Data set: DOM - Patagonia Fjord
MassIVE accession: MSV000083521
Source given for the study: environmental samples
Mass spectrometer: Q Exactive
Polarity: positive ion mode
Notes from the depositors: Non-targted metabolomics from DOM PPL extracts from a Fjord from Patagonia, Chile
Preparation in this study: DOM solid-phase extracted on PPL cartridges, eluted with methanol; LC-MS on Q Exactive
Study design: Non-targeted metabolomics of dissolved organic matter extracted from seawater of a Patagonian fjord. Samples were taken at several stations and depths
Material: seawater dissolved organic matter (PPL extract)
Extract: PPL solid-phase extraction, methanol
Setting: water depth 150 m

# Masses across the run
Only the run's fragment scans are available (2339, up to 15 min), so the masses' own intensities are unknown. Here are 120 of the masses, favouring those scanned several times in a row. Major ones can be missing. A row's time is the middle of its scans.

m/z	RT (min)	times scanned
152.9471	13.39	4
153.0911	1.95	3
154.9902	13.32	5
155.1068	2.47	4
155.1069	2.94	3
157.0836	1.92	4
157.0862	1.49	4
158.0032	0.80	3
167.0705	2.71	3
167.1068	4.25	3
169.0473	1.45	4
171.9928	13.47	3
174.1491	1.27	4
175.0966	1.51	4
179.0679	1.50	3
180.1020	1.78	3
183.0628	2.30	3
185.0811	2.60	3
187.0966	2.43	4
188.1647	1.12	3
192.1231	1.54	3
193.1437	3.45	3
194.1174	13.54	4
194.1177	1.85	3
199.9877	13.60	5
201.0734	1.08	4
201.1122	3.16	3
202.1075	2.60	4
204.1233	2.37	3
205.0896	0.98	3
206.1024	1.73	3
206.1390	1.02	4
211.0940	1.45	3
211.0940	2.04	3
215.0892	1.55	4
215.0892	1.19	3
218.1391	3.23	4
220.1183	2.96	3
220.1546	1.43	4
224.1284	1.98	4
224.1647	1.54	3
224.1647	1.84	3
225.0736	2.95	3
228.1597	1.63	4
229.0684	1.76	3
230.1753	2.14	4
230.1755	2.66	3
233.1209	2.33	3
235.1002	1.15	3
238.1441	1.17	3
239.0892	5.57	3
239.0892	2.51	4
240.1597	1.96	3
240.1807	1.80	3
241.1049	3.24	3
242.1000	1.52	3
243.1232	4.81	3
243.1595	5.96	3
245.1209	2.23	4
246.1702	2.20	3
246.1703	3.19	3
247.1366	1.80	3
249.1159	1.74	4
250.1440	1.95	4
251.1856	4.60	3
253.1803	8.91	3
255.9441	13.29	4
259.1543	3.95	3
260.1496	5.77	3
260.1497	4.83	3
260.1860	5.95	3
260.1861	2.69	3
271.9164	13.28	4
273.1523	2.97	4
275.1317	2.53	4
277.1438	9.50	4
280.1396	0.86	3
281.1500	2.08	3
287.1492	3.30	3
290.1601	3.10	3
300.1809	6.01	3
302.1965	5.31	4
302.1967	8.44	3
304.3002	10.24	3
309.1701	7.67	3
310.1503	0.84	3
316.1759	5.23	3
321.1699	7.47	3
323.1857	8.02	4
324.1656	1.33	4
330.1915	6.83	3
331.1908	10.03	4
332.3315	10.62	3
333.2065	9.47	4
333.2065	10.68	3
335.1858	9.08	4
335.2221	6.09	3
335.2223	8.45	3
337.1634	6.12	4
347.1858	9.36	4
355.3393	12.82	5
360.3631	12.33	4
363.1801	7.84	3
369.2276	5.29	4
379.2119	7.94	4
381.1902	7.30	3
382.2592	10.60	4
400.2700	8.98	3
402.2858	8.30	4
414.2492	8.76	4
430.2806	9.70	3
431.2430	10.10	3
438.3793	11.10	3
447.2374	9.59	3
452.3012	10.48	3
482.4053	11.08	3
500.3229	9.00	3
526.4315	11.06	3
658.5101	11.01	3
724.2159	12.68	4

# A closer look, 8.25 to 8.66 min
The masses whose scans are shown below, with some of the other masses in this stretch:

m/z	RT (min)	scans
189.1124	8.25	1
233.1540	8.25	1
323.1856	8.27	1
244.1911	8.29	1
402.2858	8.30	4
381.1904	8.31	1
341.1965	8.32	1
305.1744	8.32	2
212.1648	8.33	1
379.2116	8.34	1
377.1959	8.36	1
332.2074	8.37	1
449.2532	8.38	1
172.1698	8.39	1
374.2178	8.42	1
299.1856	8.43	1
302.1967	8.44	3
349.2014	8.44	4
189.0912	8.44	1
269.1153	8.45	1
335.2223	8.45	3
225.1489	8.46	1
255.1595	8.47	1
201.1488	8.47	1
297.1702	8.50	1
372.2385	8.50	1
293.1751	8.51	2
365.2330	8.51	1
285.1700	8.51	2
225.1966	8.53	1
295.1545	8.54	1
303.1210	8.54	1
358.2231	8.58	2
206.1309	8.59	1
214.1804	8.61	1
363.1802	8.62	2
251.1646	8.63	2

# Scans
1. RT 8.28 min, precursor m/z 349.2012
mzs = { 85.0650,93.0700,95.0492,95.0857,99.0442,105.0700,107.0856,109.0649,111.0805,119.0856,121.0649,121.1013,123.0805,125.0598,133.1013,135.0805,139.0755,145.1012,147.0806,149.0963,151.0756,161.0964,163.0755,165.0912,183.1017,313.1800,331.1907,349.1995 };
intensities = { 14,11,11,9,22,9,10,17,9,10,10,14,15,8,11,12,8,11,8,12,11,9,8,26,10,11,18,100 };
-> Composition C20H29O5+; not identified further. (p = 0.99).
Fragment ions:
- m/z 349.1995 precursor
- m/z 331.1907 C20H27O4+ (loss of H2O)
- m/z 313.1800 C20H25O3+ (loss of 2 H2O)
- m/z 183.1017 C10H15O3+
- m/z 163.0755 C10H11O2+
- m/z 161.0964 C11H13O+
- m/z 151.0756 C9H11O2+
- m/z 147.0806 C10H11O+
- m/z 139.0755 C8H11O2+
- m/z 119.0856 C9H11+
- m/z 111.0805 C7H11O+
- m/z 109.0649 C7H9O+
- m/z 107.0856 C8H11+
- m/z 105.0700 C8H9+
- m/z 99.0442 C5H7O2+
- m/z 95.0857 C7H11+
- m/z 95.0492 C6H7O+
- m/z 93.0700 C7H9+
- m/z 85.0650 C5H9O+

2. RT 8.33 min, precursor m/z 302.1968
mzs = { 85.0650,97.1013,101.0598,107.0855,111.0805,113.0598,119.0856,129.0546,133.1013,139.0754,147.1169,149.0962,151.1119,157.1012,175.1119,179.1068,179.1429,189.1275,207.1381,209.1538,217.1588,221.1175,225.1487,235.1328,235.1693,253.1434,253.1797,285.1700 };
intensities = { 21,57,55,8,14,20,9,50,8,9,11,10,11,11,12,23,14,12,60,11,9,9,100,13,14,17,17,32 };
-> C15H28NO5+; most likely C15H24O5 as [M+NH4]+. No structure assigned. (p = 0.97).
Fragment ions:
- m/z 285.1700 C15H25O5+ (loss of NH3)
- m/z 253.1434 C14H21O4+
- m/z 235.1328 C14H19O3+
- m/z 225.1487 C13H21O3+ (loss of C2H7NO2)
- m/z 221.1175 C13H17O3+
- m/z 209.1538 C13H21O2+ (loss of C2H7NO3)
- m/z 207.1381 C13H19O2+
- m/z 189.1275 C13H17O+
- m/z 179.1429 C12H19O+
- m/z 175.1119 C12H15O+
- m/z 157.1012 C12H13+
- m/z 151.1119 C10H15O+
- m/z 147.1169 C11H15+
- m/z 139.0754 C8H11O2+
- m/z 129.0546 C6H9O3+
- m/z 119.0856 C9H11+
- m/z 113.0598 C6H9O2+
- m/z 111.0805 C7H11O+
- m/z 107.0855 C8H11+
- m/z 101.0598 C5H9O2+
- m/z 97.1013 C7H13+
- m/z 85.0650 C5H9O+

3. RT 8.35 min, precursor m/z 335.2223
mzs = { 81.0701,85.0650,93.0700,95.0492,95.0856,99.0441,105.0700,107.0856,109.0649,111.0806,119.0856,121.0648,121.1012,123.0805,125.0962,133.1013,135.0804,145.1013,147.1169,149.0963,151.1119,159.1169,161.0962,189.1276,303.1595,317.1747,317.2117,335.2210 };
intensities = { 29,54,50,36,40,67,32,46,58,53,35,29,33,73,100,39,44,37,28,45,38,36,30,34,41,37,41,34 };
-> Composition C20H31O4+; not identified further. (p = 1.00).
Fragment ions:
- m/z 335.2210 precursor
- m/z 317.2117 C20H29O3+ (loss of H2O)
- m/z 189.1276 C13H17O+
- m/z 161.0962 C11H13O+
- m/z 159.1169 C12H15+
- m/z 151.1119 C10H15O+
- m/z 147.1169 C11H15+
- m/z 125.0962 C8H13O+
- m/z 119.0856 C9H11+
- m/z 111.0806 C7H11O+
- m/z 109.0649 C7H9O+
- m/z 107.0856 C8H11+
- m/z 105.0700 C8H9+
- m/z 99.0441 C5H7O2+
- m/z 95.0856 C7H11+
- m/z 95.0492 C6H7O+
- m/z 93.0700 C7H9+
- m/z 85.0650 C5H9O+
- m/z 81.0701 C6H9+

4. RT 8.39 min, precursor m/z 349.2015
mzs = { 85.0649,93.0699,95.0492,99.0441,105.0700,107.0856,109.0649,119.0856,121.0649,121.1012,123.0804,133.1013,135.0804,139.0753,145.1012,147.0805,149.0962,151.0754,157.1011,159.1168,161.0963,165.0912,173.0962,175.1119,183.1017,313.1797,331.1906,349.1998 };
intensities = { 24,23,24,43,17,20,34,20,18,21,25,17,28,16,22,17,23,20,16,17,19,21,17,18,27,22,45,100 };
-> Composition C20H29O5+; not identified further. (p = 0.99).
Fragment ions:
- m/z 349.1998 precursor
- m/z 331.1906 C20H27O4+ (loss of H2O)
- m/z 313.1797 C20H25O3+ (loss of 2 H2O)
- m/z 183.1017 C10H15O3+
- m/z 175.1119 C12H15O+
- m/z 173.0962 C12H13O+
- m/z 161.0963 C11H13O+
- m/z 159.1168 C12H15+
- m/z 157.1011 C12H13+
- m/z 151.0754 C9H11O2+
- m/z 147.0805 C10H11O+
- m/z 139.0753 C8H11O2+
- m/z 119.0856 C9H11+
- m/z 109.0649 C7H9O+
- m/z 107.0856 C8H11+
- m/z 105.0700 C8H9+
- m/z 99.0441 C5H7O2+
- m/z 95.0492 C6H7O+
- m/z 93.0699 C7H9+
- m/z 85.0649 C5H9O+

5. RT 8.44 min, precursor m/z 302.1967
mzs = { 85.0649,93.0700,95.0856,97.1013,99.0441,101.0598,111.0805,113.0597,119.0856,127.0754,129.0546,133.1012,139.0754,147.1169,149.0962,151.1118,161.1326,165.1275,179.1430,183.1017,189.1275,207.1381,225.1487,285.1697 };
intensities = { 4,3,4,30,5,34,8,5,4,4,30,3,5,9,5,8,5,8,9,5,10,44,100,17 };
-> C15H28NO5+; most likely C15H24O5 as [M+NH4]+. No structure assigned. (p = 0.98).
Fragment ions:
- m/z 285.1697 C15H25O5+ (loss of NH3)
- m/z 225.1487 C13H21O3+ (loss of C2H7NO2)
- m/z 207.1381 C13H19O2+
- m/z 189.1275 C13H17O+
- m/z 183.1017 C10H15O3+
- m/z 179.1430 C12H19O+
- m/z 165.1275 C11H17O+
- m/z 161.1326 C12H17+
- m/z 151.1118 C10H15O+
- m/z 147.1169 C11H15+
- m/z 139.0754 C8H11O2+
- m/z 129.0546 C6H9O3+
- m/z 113.0597 C6H9O2+
- m/z 111.0805 C7H11O+
- m/z 101.0598 C5H9O2+
- m/z 99.0441 C5H7O2+
- m/z 97.1013 C7H13+
- m/z 95.0856 C7H11+
- m/z 85.0649 C5H9O+

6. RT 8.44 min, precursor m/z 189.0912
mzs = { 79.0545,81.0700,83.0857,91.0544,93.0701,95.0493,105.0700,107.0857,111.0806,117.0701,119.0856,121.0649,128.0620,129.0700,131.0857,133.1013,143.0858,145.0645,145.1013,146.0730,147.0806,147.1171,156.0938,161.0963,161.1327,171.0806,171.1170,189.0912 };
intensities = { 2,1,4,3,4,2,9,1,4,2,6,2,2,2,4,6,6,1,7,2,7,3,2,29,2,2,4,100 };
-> Composition C12H13O2+; not identified further. (p = 0.99).
Fragment ions:
- m/z 189.0912 precursor
- m/z 171.0806 C12H11O+ (loss of H2O)
- m/z 161.0963 C11H13O+ (loss of CO)
- m/z 147.0806 C10H11O+ (loss of C2H2O)
- m/z 145.0645 C10H9O+ (loss of C2H4O)
- m/z 143.0858 C11H11+ (loss of CH2O2)
- m/z 131.0857 C10H11+ (loss of C2H2O2)
- m/z 129.0700 C10H9+ (loss of C2H4O2)
- m/z 119.0856 C9H11+ (loss of C3H2O2)
- m/z 117.0701 C9H9+ (loss of C3H4O2)
- m/z 107.0857 C8H11+ (loss of C4H2O2)
- m/z 105.0700 C8H9+ (loss of C4H4O2)
- m/z 95.0493 C6H7O+ (loss of C6H6O)
- m/z 93.0701 C7H9+ (loss of C5H4O2)
- m/z 91.0544 C7H7+ (loss of C5H6O2)
- m/z 81.0700 C6H9+
- m/z 79.0545 C6H7+

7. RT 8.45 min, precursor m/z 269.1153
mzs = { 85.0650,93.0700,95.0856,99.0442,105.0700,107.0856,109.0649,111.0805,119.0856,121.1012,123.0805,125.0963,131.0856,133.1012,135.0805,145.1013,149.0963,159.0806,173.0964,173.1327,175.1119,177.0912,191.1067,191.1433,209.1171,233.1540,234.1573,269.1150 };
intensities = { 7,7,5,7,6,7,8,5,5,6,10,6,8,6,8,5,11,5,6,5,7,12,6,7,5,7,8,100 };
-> Low-mass fragments fit 173.1327 C13H17+, 131.0856 C10H11+, 125.0963 C8H13O+, 119.0856 C9H11+, 111.0805 C7H11O+, 109.0649 C7H9O+, 107.0856 C8H11+, 105.0700 C8H9+, 99.0442 C5H7O2+, 95.0856 C7H11+, 93.0700 C7H9+, 85.0650 C5H9O+.

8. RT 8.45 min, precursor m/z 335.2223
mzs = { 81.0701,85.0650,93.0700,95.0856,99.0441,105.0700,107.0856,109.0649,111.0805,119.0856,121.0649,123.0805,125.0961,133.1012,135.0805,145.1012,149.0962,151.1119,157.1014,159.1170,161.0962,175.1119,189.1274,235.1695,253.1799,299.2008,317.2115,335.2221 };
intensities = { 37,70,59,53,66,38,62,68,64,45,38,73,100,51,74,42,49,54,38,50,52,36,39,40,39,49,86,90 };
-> Composition C20H31O4+; not identified further. (p = 1.00).
Fragment ions:
- m/z 335.2221 precursor
- m/z 317.2115 C20H29O3+ (loss of H2O)
- m/z 299.2008 C20H27O2+ (loss of 2 H2O)
- m/z 253.1799 C15H25O3+ (loss of C5H6O)
- m/z 235.1695 C15H23O2+
- m/z 189.1274 C13H17O+
- m/z 175.1119 C12H15O+
- m/z 161.0962 C11H13O+
- m/z 159.1170 C12H15+
- m/z 157.1014 C12H13+
- m/z 151.1119 C10H15O+
- m/z 125.0961 C8H13O+
- m/z 119.0856 C9H11+
- m/z 111.0805 C7H11O+
- m/z 109.0649 C7H9O+
- m/z 107.0856 C8H11+
- m/z 105.0700 C8H9+
- m/z 99.0441 C5H7O2+
- m/z 95.0856 C7H11+
- m/z 93.0700 C7H9+
- m/z 85.0650 C5H9O+
- m/z 81.0701 C6H9+

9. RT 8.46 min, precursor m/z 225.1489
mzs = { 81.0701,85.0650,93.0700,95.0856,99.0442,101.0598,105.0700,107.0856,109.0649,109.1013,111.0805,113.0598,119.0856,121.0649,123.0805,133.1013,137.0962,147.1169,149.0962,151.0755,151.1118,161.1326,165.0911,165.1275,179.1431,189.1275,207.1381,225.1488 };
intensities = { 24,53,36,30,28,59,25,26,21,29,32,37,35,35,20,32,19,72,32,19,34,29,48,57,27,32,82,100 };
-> Composition C13H21O3+; not identified further. (p = 1.00).
Fragment ions:
- m/z 225.1488 precursor
- m/z 207.1381 C13H19O2+ (loss of H2O)
- m/z 189.1275 C13H17O+ (loss of 2 H2O)
- m/z 179.1431 C12H19O+ (loss of CH2O2)
- m/z 165.1275 C11H17O+ (loss of C2H4O2)
- m/z 161.1326 C12H17+ (loss of CH2O2 + H2O)
- m/z 151.1118 C10H15O+ (loss of C3H6O2)
- m/z 151.0755 C9H11O2+ (loss of C4H10O)
- m/z 147.1169 C11H15+ (loss of C2H6O3)
- m/z 137.0962 C9H13O+ (loss of C4H8O2)
- m/z 119.0856 C9H11+
- m/z 113.0598 C6H9O2+
- m/z 111.0805 C7H11O+
- m/z 109.1013 C8H13+
- m/z 109.0649 C7H9O+
- m/z 107.0856 C8H11+
- m/z 105.0700 C8H9+
- m/z 101.0598 C5H9O2+
- m/z 99.0442 C5H7O2+
- m/z 95.0856 C7H11+
- m/z 93.0700 C7H9+
- m/z 85.0650 C5H9O+
- m/z 81.0701 C6H9+

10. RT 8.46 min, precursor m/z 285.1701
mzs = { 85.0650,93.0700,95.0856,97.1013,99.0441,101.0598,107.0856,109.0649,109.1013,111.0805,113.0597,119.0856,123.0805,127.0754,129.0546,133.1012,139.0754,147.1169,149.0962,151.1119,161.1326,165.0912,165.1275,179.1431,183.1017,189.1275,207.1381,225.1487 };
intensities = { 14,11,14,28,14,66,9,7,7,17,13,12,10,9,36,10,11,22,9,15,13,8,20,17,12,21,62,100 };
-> Elutes with scan 2, and together they fit one molecule, C15H24O5, as [M+NH4]+ there and [M+H]+ here. That would make the ion C15H25O5+.
Fragment ions:
- m/z 225.1487 C13H21O3+ (loss of C2H4O2)
- m/z 207.1381 C13H19O2+ (loss of C2H6O3)
- m/z 189.1275 C13H17O+
- m/z 183.1017 C10H15O3+
- m/z 179.1431 C12H19O+
- m/z 165.1275 C11H17O+
- m/z 161.1326 C12H17+
- m/z 151.1119 C10H15O+
- m/z 147.1169 C11H15+
- m/z 139.0754 C8H11O2+
- m/z 129.0546 C6H9O3+
- m/z 127.0754 C7H11O2+
- m/z 119.0856 C9H11+
- m/z 113.0597 C6H9O2+
- m/z 111.0805 C7H11O+
- m/z 109.1013 C8H13+
- m/z 109.0649 C7H9O+
- m/z 107.0856 C8H11+
- m/z 101.0598 C5H9O2+
- m/z 99.0441 C5H7O2+
- m/z 97.1013 C7H13+
- m/z 95.0856 C7H11+
- m/z 93.0700 C7H9+
- m/z 85.0650 C5H9O+

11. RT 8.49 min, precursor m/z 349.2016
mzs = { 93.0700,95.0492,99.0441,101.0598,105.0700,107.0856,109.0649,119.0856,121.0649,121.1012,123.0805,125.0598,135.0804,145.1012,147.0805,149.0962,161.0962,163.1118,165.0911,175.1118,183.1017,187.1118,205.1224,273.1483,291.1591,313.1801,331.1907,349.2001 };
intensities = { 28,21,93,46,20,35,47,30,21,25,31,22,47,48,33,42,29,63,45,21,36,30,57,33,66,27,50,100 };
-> Composition C20H29O5+; not identified further. (p = 0.99).
Fragment ions:
- m/z 349.2001 precursor
- m/z 331.1907 C20H27O4+ (loss of H2O)
- m/z 313.1801 C20H25O3+ (loss of 2 H2O)
- m/z 291.1591 C17H23O4+ (loss of C3H6O)
- m/z 273.1483 C17H21O3+ (loss of C3H8O2)
- m/z 205.1224 C13H17O2+
- m/z 187.1118 C13H15O+
- m/z 183.1017 C10H15O3+
- m/z 175.1118 C12H15O+
- m/z 163.1118 C11H15O+
- m/z 161.0962 C11H13O+
- m/z 147.0805 C10H11O+
- m/z 119.0856 C9H11+
- m/z 109.0649 C7H9O+
- m/z 107.0856 C8H11+
- m/z 105.0700 C8H9+
- m/z 101.0598 C5H9O2+
- m/z 99.0441 C5H7O2+
- m/z 95.0492 C6H7O+
- m/z 93.0700 C7H9+

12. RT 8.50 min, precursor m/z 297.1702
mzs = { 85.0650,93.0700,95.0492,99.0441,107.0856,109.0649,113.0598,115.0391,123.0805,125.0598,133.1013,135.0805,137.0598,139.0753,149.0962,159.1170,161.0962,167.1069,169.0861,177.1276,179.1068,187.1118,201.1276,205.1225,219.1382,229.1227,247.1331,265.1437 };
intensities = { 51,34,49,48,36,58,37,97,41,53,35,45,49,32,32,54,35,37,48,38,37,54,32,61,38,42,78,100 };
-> Composition C16H25O5+; not identified further. (p = 0.99).
Fragment ions:
- m/z 265.1437 C15H21O4+ (loss of CH4O)
- m/z 247.1331 C15H19O3+
- m/z 229.1227 C15H17O2+
- m/z 219.1382 C14H19O2+ (loss of C2H6O3)
- m/z 205.1225 C13H17O2+ (loss of C3H8O3)
- m/z 201.1276 C14H17O+
- m/z 187.1118 C13H15O+
- m/z 179.1068 C11H15O2+
- m/z 177.1276 C12H17O+
- m/z 169.0861 C9H13O3+
- m/z 167.1069 C10H15O2+
- m/z 161.0962 C11H13O+
- m/z 159.1170 C12H15+
- m/z 139.0753 C8H11O2+
- m/z 137.0598 C8H9O2+
- m/z 115.0391 C5H7O3+
- m/z 113.0598 C6H9O2+
- m/z 109.0649 C7H9O+
- m/z 107.0856 C8H11+
- m/z 99.0441 C5H7O2+
- m/z 95.0492 C6H7O+
- m/z 93.0700 C7H9+
- m/z 85.0650 C5H9O+

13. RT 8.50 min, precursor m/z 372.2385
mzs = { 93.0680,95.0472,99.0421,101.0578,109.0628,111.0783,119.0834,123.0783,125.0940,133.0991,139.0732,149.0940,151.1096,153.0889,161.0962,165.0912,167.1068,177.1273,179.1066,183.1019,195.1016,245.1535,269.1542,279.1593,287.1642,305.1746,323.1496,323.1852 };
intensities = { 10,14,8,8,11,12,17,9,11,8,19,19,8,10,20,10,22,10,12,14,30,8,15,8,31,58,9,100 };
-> C19H34NO6+; most likely C19H30O6 as [M+NH4]+. No structure assigned. (p = 0.97).
Fragment ions:
- m/z 323.1852 C18H27O5+
- m/z 305.1746 C18H25O4+
- m/z 287.1642 C18H23O3+
- m/z 279.1593 C16H23O4+
- m/z 269.1542 C18H21O2+
- m/z 245.1535 C16H21O2+
- m/z 195.1016 C11H15O3+
- m/z 183.1019 C10H15O3+
- m/z 179.1066 C11H15O2+
- m/z 177.1273 C12H17O+
- m/z 167.1068 C10H15O2+
- m/z 161.0962 C11H13O+

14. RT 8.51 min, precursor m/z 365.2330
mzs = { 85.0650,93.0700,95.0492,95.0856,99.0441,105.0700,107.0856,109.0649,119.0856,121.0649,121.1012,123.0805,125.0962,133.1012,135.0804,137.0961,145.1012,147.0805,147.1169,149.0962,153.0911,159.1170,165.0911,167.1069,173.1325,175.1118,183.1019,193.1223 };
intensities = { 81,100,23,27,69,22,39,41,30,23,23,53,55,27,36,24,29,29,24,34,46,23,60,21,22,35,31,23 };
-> Composition C21H33O5+; not identified further. (p = 1.00).
Fragment ions:
- m/z 193.1223 C12H17O2+
- m/z 183.1019 C10H15O3+
- m/z 175.1118 C12H15O+
- m/z 173.1325 C13H17+
- m/z 167.1069 C10H15O2+
- m/z 159.1170 C12H15+
- m/z 153.0911 C9H13O2+
- m/z 147.1169 C11H15+
- m/z 147.0805 C10H11O+
- m/z 137.0961 C9H13O+
- m/z 125.0962 C8H13O+
- m/z 119.0856 C9H11+
- m/z 109.0649 C7H9O+
- m/z 107.0856 C8H11+
- m/z 105.0700 C8H9+
- m/z 99.0441 C5H7O2+
- m/z 95.0856 C7H11+
- m/z 95.0492 C6H7O+
- m/z 93.0700 C7H9+
- m/z 85.0650 C5H9O+

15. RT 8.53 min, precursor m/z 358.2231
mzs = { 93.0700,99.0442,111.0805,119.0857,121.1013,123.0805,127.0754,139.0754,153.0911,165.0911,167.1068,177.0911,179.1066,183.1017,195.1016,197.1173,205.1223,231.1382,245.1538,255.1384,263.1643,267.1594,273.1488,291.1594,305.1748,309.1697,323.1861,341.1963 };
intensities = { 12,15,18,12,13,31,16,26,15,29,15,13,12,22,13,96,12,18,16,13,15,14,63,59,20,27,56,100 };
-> C18H32NO6+; most likely C18H28O6 as [M+NH4]+. No structure assigned. (p = 0.99).
Fragment ions:
- m/z 341.1963 C18H29O6+ (loss of NH3)
- m/z 323.1861 C18H27O5+ (loss of H2O + NH3)
- m/z 309.1697 C17H25O5+
- m/z 305.1748 C18H25O4+ (loss of 2 H2O + NH3)
- m/z 291.1594 C17H23O4+
- m/z 273.1488 C17H21O3+
- m/z 267.1594 C15H23O4+ (loss of C3H9NO2)
- m/z 263.1643 C16H23O3+
- m/z 255.1384 C17H19O2+
- m/z 245.1538 C16H21O2+
- m/z 231.1382 C15H19O2+
- m/z 197.1173 C11H17O3+
- m/z 195.1016 C11H15O3+
- m/z 183.1017 C10H15O3+
- m/z 179.1066 C11H15O2+
- m/z 177.0911 C11H13O2+
- m/z 167.1068 C10H15O2+
- m/z 153.0911 C9H13O2+
- m/z 139.0754 C8H11O2+
- m/z 127.0754 C7H11O2+
- m/z 119.0857 C9H11+
- m/z 111.0805 C7H11O+
- m/z 99.0442 C5H7O2+
- m/z 93.0700 C7H9+

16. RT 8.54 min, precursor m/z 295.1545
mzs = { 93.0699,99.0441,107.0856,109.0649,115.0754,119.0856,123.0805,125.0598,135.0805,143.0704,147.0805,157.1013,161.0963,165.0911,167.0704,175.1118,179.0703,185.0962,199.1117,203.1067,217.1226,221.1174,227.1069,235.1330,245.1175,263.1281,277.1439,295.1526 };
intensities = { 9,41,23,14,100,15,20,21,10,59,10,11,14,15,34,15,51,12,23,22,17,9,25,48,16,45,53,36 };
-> Composition C16H23O5+; not identified further. (p = 0.99).
Fragment ions:
- m/z 295.1526 precursor
- m/z 277.1439 C16H21O4+ (loss of H2O)
- m/z 263.1281 C15H19O4+ (loss of CH4O)
- m/z 245.1175 C15H17O3+
- m/z 235.1330 C14H19O3+ (loss of C2H4O2)
- m/z 227.1069 C15H15O2+
- m/z 221.1174 C13H17O3+ (loss of C3H6O2)
- m/z 217.1226 C14H17O2+ (loss of C2H6O3)
- m/z 203.1067 C13H15O2+ (loss of C3H8O3)
- m/z 199.1117 C14H15O+
- m/z 185.0962 C13H13O+
- m/z 179.0703 C10H11O3+
- m/z 175.1118 C12H15O+
- m/z 167.0704 C9H11O3+
- m/z 161.0963 C11H13O+
- m/z 157.1013 C12H13+
- m/z 147.0805 C10H11O+
- m/z 143.0704 C7H11O3+
- m/z 119.0856 C9H11+
- m/z 115.0754 C6H11O2+
- m/z 109.0649 C7H9O+
- m/z 107.0856 C8H11+
- m/z 99.0441 C5H7O2+
- m/z 93.0699 C7H9+

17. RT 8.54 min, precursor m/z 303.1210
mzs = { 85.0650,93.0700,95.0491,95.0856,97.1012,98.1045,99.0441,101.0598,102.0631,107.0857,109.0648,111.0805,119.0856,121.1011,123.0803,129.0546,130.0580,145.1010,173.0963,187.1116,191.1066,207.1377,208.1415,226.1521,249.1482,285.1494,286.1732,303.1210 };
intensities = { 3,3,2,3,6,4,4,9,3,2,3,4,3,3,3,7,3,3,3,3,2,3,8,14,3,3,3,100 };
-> Best ion formula, uncertain: C15H20NaO5+. (p = 0.66).
Fragment ions:
- m/z 303.1210 precursor
- m/z 207.1377 C13H19O2+ (loss of C2HNaO3)
- m/z 191.1066 C12H15O2+
- m/z 187.1116 C13H15O+
- m/z 173.0963 C12H13O+
- m/z 129.0546 C6H9O3+
- m/z 119.0856 C9H11+
- m/z 111.0805 C7H11O+
- m/z 109.0648 C7H9O+
- m/z 107.0857 C8H11+
- m/z 101.0598 C5H9O2+
- m/z 99.0441 C5H7O2+
- m/z 97.1012 C7H13+
- m/z 95.0856 C7H11+
- m/z 95.0491 C6H7O+
- m/z 93.0700 C7H9+
- m/z 85.0650 C5H9O+

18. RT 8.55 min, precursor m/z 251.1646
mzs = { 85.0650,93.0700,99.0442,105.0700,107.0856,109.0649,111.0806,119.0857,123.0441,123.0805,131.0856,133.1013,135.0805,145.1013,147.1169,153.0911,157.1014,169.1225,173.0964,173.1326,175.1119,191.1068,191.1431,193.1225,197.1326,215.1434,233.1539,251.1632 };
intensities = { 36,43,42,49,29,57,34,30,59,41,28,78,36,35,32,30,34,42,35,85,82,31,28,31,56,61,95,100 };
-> Composition C15H23O3+; not identified further. (p = 1.00).
Fragment ions:
- m/z 251.1632 precursor
- m/z 233.1539 C15H21O2+ (loss of H2O)
- m/z 215.1434 C15H19O+ (loss of 2 H2O)
- m/z 197.1326 C15H17+ (loss of 3 H2O)
- m/z 193.1225 C12H17O2+ (loss of C3H6O)
- m/z 191.1431 C13H19O+ (loss of C2H4O2)
- m/z 191.1068 C12H15O2+ (loss of C3H8O)
- m/z 175.1119 C12H15O+ (loss of C3H8O2)
- m/z 173.1326 C13H17+ (loss of C2H6O3)
- m/z 173.0964 C12H13O+
- m/z 169.1225 C10H17O2+ (loss of C5H6O)
- m/z 157.1014 C12H13+
- m/z 153.0911 C9H13O2+ (loss of C6H10O)
- m/z 147.1169 C11H15+
- m/z 131.0856 C10H11+
- m/z 123.0441 C7H7O2+
- m/z 119.0857 C9H11+
- m/z 111.0806 C7H11O+
- m/z 109.0649 C7H9O+
- m/z 107.0856 C8H11+
- m/z 105.0700 C8H9+
- m/z 99.0442 C5H7O2+
- m/z 93.0700 C7H9+
- m/z 85.0650 C5H9O+

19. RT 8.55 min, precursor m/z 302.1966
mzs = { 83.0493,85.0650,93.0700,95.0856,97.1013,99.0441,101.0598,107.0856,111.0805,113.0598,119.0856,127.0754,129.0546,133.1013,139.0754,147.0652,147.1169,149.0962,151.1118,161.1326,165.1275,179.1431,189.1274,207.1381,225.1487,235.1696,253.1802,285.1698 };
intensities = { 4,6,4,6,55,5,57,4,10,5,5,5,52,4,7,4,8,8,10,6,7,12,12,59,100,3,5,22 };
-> C15H28NO5+; most likely C15H24O5 as [M+NH4]+. No structure assigned. (p = 0.99).
Fragment ions:
- m/z 285.1698 C15H25O5+ (loss of NH3)
- m/z 225.1487 C13H21O3+ (loss of C2H7NO2)
- m/z 207.1381 C13H19O2+
- m/z 189.1274 C13H17O+
- m/z 179.1431 C12H19O+
- m/z 165.1275 C11H17O+
- m/z 161.1326 C12H17+
- m/z 151.1118 C10H15O+
- m/z 147.1169 C11H15+
- m/z 147.0652 C6H11O4+
- m/z 139.0754 C8H11O2+
- m/z 129.0546 C6H9O3+
- m/z 127.0754 C7H11O2+
- m/z 119.0856 C9H11+
- m/z 113.0598 C6H9O2+
- m/z 111.0805 C7H11O+
- m/z 101.0598 C5H9O2+
- m/z 99.0441 C5H7O2+
- m/z 97.1013 C7H13+
- m/z 95.0856 C7H11+
- m/z 85.0650 C5H9O+
- m/z 83.0493 C5H7O+

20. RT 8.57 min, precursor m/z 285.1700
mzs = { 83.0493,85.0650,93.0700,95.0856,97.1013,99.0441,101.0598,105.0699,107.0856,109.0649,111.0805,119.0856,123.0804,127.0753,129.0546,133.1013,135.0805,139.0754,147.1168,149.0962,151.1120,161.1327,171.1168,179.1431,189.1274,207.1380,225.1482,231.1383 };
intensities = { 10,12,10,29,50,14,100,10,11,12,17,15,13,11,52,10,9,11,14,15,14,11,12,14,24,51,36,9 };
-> This mass peaks at the same time as that of scan 2, and the two masses fit one molecule, C15H24O5, as [M+NH4]+ there and [M+H]+ here. That would make the ion C15H25O5+.
Fragment ions:
- m/z 231.1383 C15H19O2+ (loss of 3 H2O)
- m/z 225.1482 C13H21O3+ (loss of C2H4O2)
- m/z 207.1380 C13H19O2+ (loss of C2H6O3)
- m/z 189.1274 C13H17O+
- m/z 179.1431 C12H19O+
- m/z 171.1168 C13H15+
- m/z 161.1327 C12H17+
- m/z 151.1120 C10H15O+
- m/z 147.1168 C11H15+
- m/z 139.0754 C8H11O2+
- m/z 129.0546 C6H9O3+
- m/z 127.0753 C7H11O2+
- m/z 119.0856 C9H11+
- m/z 111.0805 C7H11O+
- m/z 109.0649 C7H9O+
- m/z 107.0856 C8H11+
- m/z 105.0699 C8H9+
- m/z 101.0598 C5H9O2+
- m/z 99.0441 C5H7O2+
- m/z 97.1013 C7H13+
- m/z 95.0856 C7H11+
- m/z 93.0700 C7H9+
- m/z 85.0650 C5H9O+
- m/z 83.0493 C5H7O+

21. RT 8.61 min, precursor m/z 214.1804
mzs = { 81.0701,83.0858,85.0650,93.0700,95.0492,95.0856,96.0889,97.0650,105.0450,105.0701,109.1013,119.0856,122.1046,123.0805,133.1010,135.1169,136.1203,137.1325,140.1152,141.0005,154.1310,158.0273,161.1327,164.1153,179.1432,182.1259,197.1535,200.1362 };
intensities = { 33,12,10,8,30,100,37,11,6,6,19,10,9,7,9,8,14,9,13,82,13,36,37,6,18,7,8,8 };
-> Composition C12H24NO2+; not identified further. (p = 0.91).
Fragment ions:
- m/z 197.1535 C12H21O2+ (loss of NH3)
- m/z 179.1432 C12H19O+ (loss of H2O + NH3)
- m/z 161.1327 C12H17+ (loss of 2 H2O + NH3)
- m/z 137.1325 C10H17+ (loss of C2H7NO2)
- m/z 135.1169 C10H15+
- m/z 119.0856 C9H11+
- m/z 109.1013 C8H13+
- m/z 105.0701 C8H9+
- m/z 97.0650 C6H9O+
- m/z 95.0856 C7H11+
- m/z 95.0492 C6H7O+
- m/z 93.0700 C7H9+
- m/z 85.0650 C5H9O+
- m/z 83.0858 C6H11+
- m/z 81.0701 C6H9+

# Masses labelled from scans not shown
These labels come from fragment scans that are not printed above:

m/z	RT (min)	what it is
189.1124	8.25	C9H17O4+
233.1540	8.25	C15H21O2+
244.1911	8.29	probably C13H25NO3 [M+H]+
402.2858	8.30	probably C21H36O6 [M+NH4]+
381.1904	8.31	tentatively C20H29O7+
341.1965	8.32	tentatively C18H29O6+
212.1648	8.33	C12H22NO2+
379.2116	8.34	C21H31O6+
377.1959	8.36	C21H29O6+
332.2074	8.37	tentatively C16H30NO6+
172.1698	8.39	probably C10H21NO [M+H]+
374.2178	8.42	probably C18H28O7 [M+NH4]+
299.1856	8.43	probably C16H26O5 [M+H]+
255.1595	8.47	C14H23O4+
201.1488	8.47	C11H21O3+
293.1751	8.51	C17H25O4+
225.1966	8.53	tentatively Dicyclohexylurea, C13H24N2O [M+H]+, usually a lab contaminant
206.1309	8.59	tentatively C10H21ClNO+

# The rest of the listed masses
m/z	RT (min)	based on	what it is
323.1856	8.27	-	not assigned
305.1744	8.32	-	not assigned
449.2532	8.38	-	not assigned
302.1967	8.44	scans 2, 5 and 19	probably C15H24O5 [M+NH4]+
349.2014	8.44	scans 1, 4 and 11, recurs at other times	C20H29O5+ (perhaps background, or a peak's tail)
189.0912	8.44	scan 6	C12H13O2+
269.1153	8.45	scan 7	not assigned
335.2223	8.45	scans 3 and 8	C20H31O4+
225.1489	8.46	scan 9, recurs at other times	C13H21O3+ (perhaps background, or a peak's tail)
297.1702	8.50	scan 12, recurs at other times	C16H25O5+ (perhaps background, or a peak's tail)
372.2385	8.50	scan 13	probably C19H30O6 [M+NH4]+
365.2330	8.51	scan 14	C21H33O5+
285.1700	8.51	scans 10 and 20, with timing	probably [M+H]+ of the molecule that gives 302.1967 (C15H24O5)
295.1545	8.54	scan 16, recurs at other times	C16H23O5+ (perhaps background, or a peak's tail)
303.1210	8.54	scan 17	tentatively C15H20NaO5+
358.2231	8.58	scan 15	probably C18H28O6 [M+NH4]+
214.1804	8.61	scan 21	C12H24NO2+
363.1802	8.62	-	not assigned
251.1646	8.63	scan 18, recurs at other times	C15H23O3+ (perhaps background, or a peak's tail)

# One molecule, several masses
- At 8.44 min, 2 masses probably come from one molecule, C15H24O5: 302.1967 [M+NH4]+ and 285.1700 [M+H]+.